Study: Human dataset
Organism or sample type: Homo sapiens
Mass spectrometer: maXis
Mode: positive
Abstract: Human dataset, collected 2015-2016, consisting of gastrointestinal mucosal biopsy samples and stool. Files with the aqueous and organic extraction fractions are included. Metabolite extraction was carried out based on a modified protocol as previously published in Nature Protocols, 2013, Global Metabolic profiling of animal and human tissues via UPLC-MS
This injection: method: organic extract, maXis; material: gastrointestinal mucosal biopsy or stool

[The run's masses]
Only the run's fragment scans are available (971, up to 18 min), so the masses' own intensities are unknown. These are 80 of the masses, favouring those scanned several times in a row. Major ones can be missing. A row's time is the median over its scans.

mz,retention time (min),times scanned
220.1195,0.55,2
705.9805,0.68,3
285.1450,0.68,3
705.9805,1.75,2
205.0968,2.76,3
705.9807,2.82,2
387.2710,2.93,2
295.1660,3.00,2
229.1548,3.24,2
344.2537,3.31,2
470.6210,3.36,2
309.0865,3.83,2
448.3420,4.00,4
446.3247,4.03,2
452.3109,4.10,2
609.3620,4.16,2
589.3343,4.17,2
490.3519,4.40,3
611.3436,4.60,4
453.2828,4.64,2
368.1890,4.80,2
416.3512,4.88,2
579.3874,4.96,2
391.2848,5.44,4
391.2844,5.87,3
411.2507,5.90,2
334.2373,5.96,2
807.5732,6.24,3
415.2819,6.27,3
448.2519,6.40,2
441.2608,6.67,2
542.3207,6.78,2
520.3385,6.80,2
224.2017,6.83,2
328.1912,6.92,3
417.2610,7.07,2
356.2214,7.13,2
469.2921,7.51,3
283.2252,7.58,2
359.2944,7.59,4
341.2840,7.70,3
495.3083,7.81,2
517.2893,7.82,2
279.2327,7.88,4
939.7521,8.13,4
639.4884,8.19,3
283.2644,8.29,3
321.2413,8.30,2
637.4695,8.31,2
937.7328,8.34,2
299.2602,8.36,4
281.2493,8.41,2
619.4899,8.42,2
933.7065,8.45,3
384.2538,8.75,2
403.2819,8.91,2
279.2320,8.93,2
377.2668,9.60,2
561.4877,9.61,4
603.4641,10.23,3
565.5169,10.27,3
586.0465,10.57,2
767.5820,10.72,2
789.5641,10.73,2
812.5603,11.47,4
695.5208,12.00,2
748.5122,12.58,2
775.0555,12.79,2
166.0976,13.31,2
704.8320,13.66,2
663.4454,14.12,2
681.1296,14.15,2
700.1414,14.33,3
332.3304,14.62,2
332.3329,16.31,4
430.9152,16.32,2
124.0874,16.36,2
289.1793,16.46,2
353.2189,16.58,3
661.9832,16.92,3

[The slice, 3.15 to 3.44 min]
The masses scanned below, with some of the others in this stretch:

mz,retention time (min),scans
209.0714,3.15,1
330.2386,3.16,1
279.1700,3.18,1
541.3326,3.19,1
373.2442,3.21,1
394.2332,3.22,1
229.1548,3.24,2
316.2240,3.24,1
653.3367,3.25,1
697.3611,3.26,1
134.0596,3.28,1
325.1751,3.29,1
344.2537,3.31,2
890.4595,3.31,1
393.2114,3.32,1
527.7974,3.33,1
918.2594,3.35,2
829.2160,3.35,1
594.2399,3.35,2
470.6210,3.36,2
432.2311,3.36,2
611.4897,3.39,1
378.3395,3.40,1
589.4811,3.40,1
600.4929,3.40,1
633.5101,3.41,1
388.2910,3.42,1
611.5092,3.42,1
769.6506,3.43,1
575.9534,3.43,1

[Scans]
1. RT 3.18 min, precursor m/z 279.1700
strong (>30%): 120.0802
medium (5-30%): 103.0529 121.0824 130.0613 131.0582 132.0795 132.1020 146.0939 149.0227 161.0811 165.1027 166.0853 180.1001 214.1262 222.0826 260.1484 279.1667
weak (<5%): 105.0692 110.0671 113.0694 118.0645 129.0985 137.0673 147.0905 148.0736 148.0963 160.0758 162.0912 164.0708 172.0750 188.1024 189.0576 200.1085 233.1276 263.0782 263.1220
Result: C15H23N2O3+; most likely C15H22N2O3 as [M+H]+. No structure assigned. Estimated probability 0.93. Class: Carboxylic acids and derivatives.
Peak formulas, by exact mass: 103.0529: C8H7+; 120.0802: C8H10N+; 132.0795: C9H10N+; 132.1020: C6H14NO2+; 149.0227: C8H5O3+; 160.0758: C10H10NO+; 162.0912: C10H12NO+; 165.1027: C9H13N2O+; 166.0853: C9H12NO2+; 180.1001: C10H14NO2+ (loss of C5H9NO); 233.1276: C13H17N2O2+ (loss of C2H6O); 279.1667: C15H23N2O3+ precursor
Chance of each structure for C15H22N2O3 [M+H]+: Phenylalanylisoleucine, CCC(C)C(NC(=O)C(N)Cc1ccccc1)C(=O)O (6%); H-Phe-Leu-OH, CC(C)CC(NC(=O)C(N)Cc1ccccc1)C(=O)O (6%); none of these (88%)

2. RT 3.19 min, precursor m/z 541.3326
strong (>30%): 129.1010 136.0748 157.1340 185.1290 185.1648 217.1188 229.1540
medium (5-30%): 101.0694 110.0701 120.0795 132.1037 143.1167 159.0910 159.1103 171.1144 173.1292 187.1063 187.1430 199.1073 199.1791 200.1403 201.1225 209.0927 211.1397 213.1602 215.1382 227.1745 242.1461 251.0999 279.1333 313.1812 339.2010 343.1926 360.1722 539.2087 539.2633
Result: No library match. Formula candidates: C24H49N2O11+, score 0.11. By mass alone: 101.0694 C4H9N2O+.

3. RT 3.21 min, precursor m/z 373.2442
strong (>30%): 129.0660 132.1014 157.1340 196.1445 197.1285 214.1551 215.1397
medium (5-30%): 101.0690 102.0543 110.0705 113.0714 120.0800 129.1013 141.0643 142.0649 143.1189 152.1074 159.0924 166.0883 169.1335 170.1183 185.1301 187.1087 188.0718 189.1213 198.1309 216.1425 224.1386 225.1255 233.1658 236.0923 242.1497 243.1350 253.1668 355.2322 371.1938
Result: C17H33N4O5+; most likely C17H32N4O5 as [M+H]+. No structure assigned. Estimated probability 0.83.
Peak formulas, by exact mass: 102.0543: C4H8NO2+; 110.0705: C5H8N3+; 113.0714: C5H9N2O+; 120.0800: C8H10N+; 129.0660: C5H9N2O2+; 129.1013: C6H13N2O+; 132.1014: C6H14NO2+; 141.0643: C6H9N2O2+; 143.1189: C7H15N2O+; 152.1074: C9H14NO+; 157.1340: C8H17N2O+; 159.0924: C10H11N2+; 169.1335: C9H17N2O+; 170.1183: C9H16NO2+; 187.1087: C8H15N2O3+; 188.0718: C11H10NO2+; 189.1213: C8H17N2O3+; 196.1445: C10H18N3O+; 197.1285: C10H17N2O2+; 214.1551: C10H20N3O2+; 215.1397: C10H19N2O3+; 224.1386: C11H18N3O2+; 233.1658: C14H21N2O+; 242.1497: C11H20N3O3+; 243.1350: C11H19N2O4+; 355.2322: C17H31N4O4+ (loss of H2O)

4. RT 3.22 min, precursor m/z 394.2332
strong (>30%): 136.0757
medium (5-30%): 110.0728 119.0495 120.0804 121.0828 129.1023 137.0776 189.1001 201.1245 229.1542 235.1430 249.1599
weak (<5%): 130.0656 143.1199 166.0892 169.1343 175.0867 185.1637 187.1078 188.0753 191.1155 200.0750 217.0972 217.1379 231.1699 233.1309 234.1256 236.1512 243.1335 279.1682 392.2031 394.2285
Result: C20H32N3O5+; most likely C20H31N3O5 as [M+H]+. No structure assigned. Estimated probability 0.98.
Peak formulas, by exact mass: 119.0495: C8H7O+; 120.0804: C8H10N+; 129.1023: C6H13N2O+; 130.0656: C9H8N+; 136.0757: C8H10NO+; 169.1343: C9H17N2O+; 187.1078: C8H15N2O3+; 201.1245: C9H17N2O3+; 229.1542: C11H21N2O3+; 233.1309: C18H17+; 234.1256: C17H16N+; 235.1430: C13H19N2O2+; 249.1599: C14H21N2O2+; 394.2285: C20H32N3O5+ precursor
Chance of each structure for C20H31N3O5 [M+H]+: Tyr-Val-Leu, CC(C)CC(NC(=O)C(NC(=O)C(N)Cc1ccc(O)cc1)C(C)C)C(=O)O (20%); Tyr-Leu-Val, CC(C)CC(NC(=O)C(N)Cc1ccc(O)cc1)C(=O)NC(C(=O)O)C(C)C (15%); Tyr-Val-Ile, CCC(C)C(NC(=O)C(NC(=O)C(N)Cc1ccc(O)cc1)C(C)C)C(=O)O (9%); Tyr-Ile-Val, CCC(C)C(NC(=O)C(N)Cc1ccc(O)cc1)C(=O)NC(C(=O)O)C(C)C (4%); none of these (52%)

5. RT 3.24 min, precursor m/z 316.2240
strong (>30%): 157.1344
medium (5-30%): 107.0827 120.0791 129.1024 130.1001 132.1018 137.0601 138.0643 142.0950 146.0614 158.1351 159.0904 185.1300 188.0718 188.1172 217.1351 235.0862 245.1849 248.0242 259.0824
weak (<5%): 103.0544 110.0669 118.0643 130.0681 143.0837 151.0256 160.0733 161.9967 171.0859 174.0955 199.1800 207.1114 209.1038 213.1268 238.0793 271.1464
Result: Tentative composition C15H30N3O4+. Estimated probability 0.56.
Peak formulas, by exact mass: 103.0544: C8H7+; 107.0827: C3H11N2O2+; 118.0643: C8H8N+; 129.1024: C6H13N2O+; 132.1018: C6H14NO2+; 137.0601: C8H9O2+; 157.1344: C8H17N2O+; 159.0904: C10H11N2+; 199.1800: C11H23N2O+; 245.1849: C12H25N2O3+ (loss of C3H5NO)
Chance of each structure for C15H29N3O4 [M+H]+: Leu-Ala-Leu, CC(C)CC(N)C(=O)NC(C)C(=O)NC(CC(C)C)C(=O)O (19%); Ala-Leu-Ile, CCC(C)C(NC(=O)C(CC(C)C)NC(=O)C(C)N)C(=O)O (9%); Ala-Ile-Ile, CCC(C)C(NC(=O)C(NC(=O)C(C)N)C(C)CC)C(=O)O (6%); Ala-Leu-Leu, CC(C)CC(NC(=O)C(CC(C)C)NC(=O)C(C)N)C(=O)O (5%); Ala-Ile-Leu, CCC(C)C(NC(=O)C(C)N)C(=O)NC(CC(C)C)C(=O)O (4%); none of these (57%)

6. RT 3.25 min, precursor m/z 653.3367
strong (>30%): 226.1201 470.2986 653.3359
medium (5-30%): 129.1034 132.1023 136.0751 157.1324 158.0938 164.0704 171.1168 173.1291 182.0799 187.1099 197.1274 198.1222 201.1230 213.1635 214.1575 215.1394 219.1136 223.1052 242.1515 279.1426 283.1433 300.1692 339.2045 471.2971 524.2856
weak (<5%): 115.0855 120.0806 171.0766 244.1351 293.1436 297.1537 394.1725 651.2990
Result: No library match. No confident formula. By mass alone: 171.1168 C13H15+, 129.1034 C6H13N2O+, 120.0806 C8H10N+, 115.0855 C5H11N2O+.

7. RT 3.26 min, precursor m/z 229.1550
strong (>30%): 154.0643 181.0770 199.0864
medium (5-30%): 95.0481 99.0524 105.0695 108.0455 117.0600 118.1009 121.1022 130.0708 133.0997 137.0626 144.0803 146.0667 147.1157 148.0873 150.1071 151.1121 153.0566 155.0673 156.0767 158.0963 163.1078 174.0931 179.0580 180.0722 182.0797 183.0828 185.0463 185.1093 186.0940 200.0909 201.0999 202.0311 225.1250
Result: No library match. No confident formula. By mass alone: 121.1022 C9H13+, 105.0695 C8H9+.

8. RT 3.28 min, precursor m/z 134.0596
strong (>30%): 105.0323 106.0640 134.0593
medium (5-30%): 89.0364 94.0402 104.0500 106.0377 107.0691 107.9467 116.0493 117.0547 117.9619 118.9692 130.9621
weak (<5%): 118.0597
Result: C8H8NO+; most likely C8H7NO as [M+H]+. No structure assigned. Estimated probability 0.78.
Peak formulas, by exact mass: 104.0500: C7H6N+ (loss of CH2O); 105.0323: C7H5O+ (loss of CH3N); 106.0640: C7H8N+ (loss of CO); 116.0493: C8H6N+ (loss of H2O); 134.0593: C8H8NO+ precursor
Chance of each structure for C8H7NO [M+H]+: 2-Oxindole, O=C1Cc2ccccc2N1 (22%); 5-hydroxyindole, Oc1ccc2[nH]ccc2c1 (6%); 2H-1,2-benzoxazine, C1=Cc2ccccc2ON1 (4%); 4-Hydroxyindole, Oc1cccc2[nH]ccc12 (3%); none of these (65%)

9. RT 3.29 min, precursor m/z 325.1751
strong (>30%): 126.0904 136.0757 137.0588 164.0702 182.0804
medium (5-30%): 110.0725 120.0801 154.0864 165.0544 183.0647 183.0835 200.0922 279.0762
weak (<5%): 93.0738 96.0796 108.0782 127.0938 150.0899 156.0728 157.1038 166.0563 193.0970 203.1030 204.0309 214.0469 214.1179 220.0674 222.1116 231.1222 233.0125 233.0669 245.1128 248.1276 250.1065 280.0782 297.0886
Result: Tentative composition C16H25N2O5+. The call may need more than this one scan. Estimated probability 0.68.
Peak formulas, by exact mass: 96.0796: C6H10N+; 120.0801: C8H10N+; 126.0904: C7H12NO+; 136.0757: C8H10NO+; 137.0588: C8H9O2+; 150.0899: C9H12NO+; 154.0864: C8H12NO2+; 164.0702: C9H10NO2+; 165.0544: C9H9O3+; 182.0804: C9H12NO3+; 183.0647: C9H11O4+; 193.0970: C10H13N2O2+; 200.0922: C9H14NO4+; 203.1030: C8H15N2O4+; 245.1128: C10H17N2O5+ (loss of C6H8); 250.1065: C13H16NO4+ (loss of C3H9NO)

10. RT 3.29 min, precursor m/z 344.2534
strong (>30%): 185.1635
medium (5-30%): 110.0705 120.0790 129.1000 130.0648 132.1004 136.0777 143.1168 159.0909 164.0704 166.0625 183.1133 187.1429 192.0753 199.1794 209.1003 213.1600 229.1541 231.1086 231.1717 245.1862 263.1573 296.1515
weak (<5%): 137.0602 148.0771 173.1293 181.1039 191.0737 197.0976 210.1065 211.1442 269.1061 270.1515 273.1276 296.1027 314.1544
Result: C17H34N3O4+; most likely C17H33N3O4 as [M+H]+. No structure assigned. Estimated probability 0.80.
Peak formulas, by exact mass: 110.0705: C5H8N3+; 130.0648: C9H8N+; 132.1004: C6H14NO2+; 137.0602: C8H9O2+; 143.1168: C7H15N2O+; 159.0909: C10H11N2+; 164.0704: C9H10NO2+; 173.1293: C8H17N2O2+; 183.1133: C9H15N2O2+; 185.1635: C10H21N2O+; 187.1429: C9H19N2O2+; 199.1794: C11H23N2O+; 211.1442: C11H19N2O2+; 213.1600: C11H21N2O2+; 229.1541: C11H21N2O3+; 231.1717: C11H23N2O3+; 245.1862: C12H25N2O3+ (loss of C5H9NO)
Chance of each structure for C17H33N3O4 [M+H]+: Val-Ile-Ile, CCC(C)C(NC(=O)C(NC(=O)C(N)C(C)C)C(C)CC)C(=O)O (23%); Val-Leu-Ile, CCC(C)C(NC(=O)C(CC(C)C)NC(=O)C(N)C(C)C)C(=O)O (14%); Val-Ile-Leu, CCC(C)C(NC(=O)C(N)C(C)C)C(=O)NC(CC(C)C)C(=O)O (8%); Ile-Val-Leu, CCC(C)C(N)C(=O)NC(C(=O)NC(CC(C)C)C(=O)O)C(C)C (5%); Leu-Val-Ile, CCC(C)C(NC(=O)C(NC(=O)C(N)CC(C)C)C(C)C)C(=O)O (3%); none of these (47%)

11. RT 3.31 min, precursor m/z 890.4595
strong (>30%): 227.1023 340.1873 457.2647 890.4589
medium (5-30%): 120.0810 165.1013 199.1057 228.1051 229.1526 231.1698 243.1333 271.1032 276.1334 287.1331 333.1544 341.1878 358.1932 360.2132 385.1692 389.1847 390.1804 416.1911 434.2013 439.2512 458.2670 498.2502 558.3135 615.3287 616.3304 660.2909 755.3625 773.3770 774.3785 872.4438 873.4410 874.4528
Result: C41H64N9O13+; most likely C41H63N9O13 as [M+H]+. No structure assigned. Estimated probability 0.82. Class: Carboxylic acids and derivatives.
Peak formulas, by exact mass: 120.0810: C8H10N+; 165.1013: C9H13N2O+; 231.1698: C11H23N2O3+; 755.3625: C37H51N6O11+; 872.4438: C41H62N9O12+ (loss of H2O); 873.4410: C41H61N8O13+ (loss of NH3); 890.4589: C41H64N9O13+ precursor

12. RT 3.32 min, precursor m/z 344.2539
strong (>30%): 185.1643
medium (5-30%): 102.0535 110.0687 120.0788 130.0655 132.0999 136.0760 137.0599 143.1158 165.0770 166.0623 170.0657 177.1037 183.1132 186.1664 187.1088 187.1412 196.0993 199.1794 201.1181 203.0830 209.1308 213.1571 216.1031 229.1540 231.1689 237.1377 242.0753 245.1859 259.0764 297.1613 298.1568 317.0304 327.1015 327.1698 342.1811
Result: C17H34N3O4+; most likely C17H33N3O4 as [M+H]+. No structure assigned. A better scan would help confirm this. Estimated probability 0.74.
Peak formulas, by exact mass: 102.0535: C4H8NO2+; 130.0655: C9H8N+; 136.0760: C8H10NO+; 137.0599: C8H9O2+; 183.1132: C9H15N2O2+; 185.1643: C10H21N2O+; 187.1088: C8H15N2O3+; 199.1794: C11H23N2O+; 229.1540: C11H21N2O3+; 231.1689: C11H23N2O3+; 245.1859: C12H25N2O3+ (loss of C5H9NO)
Chance of each structure for C17H33N3O4 [M+H]+: Val-Ile-Ile, CCC(C)C(NC(=O)C(NC(=O)C(N)C(C)C)C(C)CC)C(=O)O (17%); Val-Leu-Ile, CCC(C)C(NC(=O)C(CC(C)C)NC(=O)C(N)C(C)C)C(=O)O (10%); Val-Ile-Leu, CCC(C)C(NC(=O)C(N)C(C)C)C(=O)NC(CC(C)C)C(=O)O (6%); Ile-Val-Leu, CCC(C)C(N)C(=O)NC(C(=O)NC(CC(C)C)C(=O)O)C(C)C (4%); none of these (63%)

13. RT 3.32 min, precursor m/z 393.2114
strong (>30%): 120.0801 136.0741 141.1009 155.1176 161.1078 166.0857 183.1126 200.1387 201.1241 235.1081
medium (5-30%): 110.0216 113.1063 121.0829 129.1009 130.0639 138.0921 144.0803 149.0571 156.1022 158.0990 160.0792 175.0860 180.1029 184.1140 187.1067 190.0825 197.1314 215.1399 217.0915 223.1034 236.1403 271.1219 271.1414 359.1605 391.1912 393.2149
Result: Tentative composition C19H29N4O5+. Estimated probability 0.52.
Peak formulas, by exact mass: 113.1063: C6H13N2+; 120.0801: C8H10N+; 129.1009: C6H13N2O+; 130.0639: C9H8N+; 138.0921: C8H12NO+; 141.1009: C7H13N2O+; 144.0803: C10H10N+; 155.1176: C8H15N2O+; 156.1022: C8H14NO2+; 161.1078: C10H13N2+; 166.0857: C9H12NO2+; 175.0860: C10H11N2O+; 180.1029: C10H14NO2+; 183.1126: C9H15N2O2+; 187.1067: C8H15N2O3+; 190.0825: C6H12N3O4+; 197.1314: C15H17+; 200.1387: C9H18N3O2+; 201.1241: C9H17N2O3+; 215.1399: C10H19N2O3+; 217.0915: C7H13N4O4+; 223.1034: C6H15N4O5+; 235.1081: C12H15N2O3+; 393.2149: C19H29N4O5+ precursor
Chance of each structure for C19H28N4O5 [M+H]+: Asn-Leu-Phe, CC(C)CC(NC(=O)C(N)CC(N)=O)C(=O)NC(Cc1ccccc1)C(=O)O (15%); Leu-Asn-Phe, CC(C)CC(N)C(=O)NC(CC(N)=O)C(=O)NC(Cc1ccccc1)C(=O)O (7%); Asn-Ile-Phe, CCC(C)C(NC(=O)C(N)CC(N)=O)C(=O)NC(Cc1ccccc1)C(=O)O (5%); Ile-Asn-Phe, CCC(C)C(N)C(=O)NC(CC(N)=O)C(=O)NC(Cc1ccccc1)C(=O)O (4%); none of these (69%)

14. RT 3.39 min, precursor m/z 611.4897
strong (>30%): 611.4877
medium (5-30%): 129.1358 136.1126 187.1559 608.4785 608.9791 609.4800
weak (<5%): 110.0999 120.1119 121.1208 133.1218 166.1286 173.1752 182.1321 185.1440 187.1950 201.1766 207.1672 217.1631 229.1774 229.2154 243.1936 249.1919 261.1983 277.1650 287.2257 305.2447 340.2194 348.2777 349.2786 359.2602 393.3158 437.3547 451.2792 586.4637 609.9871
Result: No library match. No confident formula. By mass alone: 173.1752 C8H21N4+, 136.1126 C9H14N+, 133.1218 C7H17O2+, 120.1119 C4H14N3O+.

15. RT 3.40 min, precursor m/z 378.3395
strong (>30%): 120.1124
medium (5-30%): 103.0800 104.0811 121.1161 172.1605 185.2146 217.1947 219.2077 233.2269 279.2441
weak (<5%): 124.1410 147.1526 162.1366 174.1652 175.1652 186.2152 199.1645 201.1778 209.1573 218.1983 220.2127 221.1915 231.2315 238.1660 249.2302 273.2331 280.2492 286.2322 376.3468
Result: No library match. No confident formula. By mass alone: 120.1124 C4H14N3O+, 104.0811 C3H10N3O+.

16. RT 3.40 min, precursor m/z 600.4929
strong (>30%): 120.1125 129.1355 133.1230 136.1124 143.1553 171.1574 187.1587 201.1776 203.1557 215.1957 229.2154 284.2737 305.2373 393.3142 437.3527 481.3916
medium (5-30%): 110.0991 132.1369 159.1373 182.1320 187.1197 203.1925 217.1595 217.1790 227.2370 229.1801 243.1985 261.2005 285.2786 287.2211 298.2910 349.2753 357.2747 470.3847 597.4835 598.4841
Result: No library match. No confident formula. By mass alone: 143.1553 C8H19N2+, 136.1124 C9H14N+, 133.1230 C7H17O2+, 132.1369 C7H18NO+, 120.1125 C4H14N3O+.

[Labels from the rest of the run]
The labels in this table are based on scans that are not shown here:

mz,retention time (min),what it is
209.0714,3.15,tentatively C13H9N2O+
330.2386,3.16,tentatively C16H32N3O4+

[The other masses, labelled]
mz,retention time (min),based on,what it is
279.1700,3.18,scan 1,probably C15H22N2O3 [M+H]+
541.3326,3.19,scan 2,unknown
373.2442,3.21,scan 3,probably C17H32N4O5 [M+H]+
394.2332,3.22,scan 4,probably C20H31N3O5 [M+H]+
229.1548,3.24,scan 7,unknown
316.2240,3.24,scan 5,tentatively C15H30N3O4+
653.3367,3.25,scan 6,unknown
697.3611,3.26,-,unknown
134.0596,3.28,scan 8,probably C8H7NO [M+H]+
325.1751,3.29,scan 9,tentatively C16H25N2O5+
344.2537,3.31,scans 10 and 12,probably C17H33N3O4 [M+H]+
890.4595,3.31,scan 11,probably C41H63N9O13 [M+H]+
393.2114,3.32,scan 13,tentatively C19H29N4O5+
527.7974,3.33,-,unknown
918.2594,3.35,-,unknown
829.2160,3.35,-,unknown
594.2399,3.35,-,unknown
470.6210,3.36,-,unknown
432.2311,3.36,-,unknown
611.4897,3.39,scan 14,unknown
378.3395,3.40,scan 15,unknown
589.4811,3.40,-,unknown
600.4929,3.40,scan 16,unknown
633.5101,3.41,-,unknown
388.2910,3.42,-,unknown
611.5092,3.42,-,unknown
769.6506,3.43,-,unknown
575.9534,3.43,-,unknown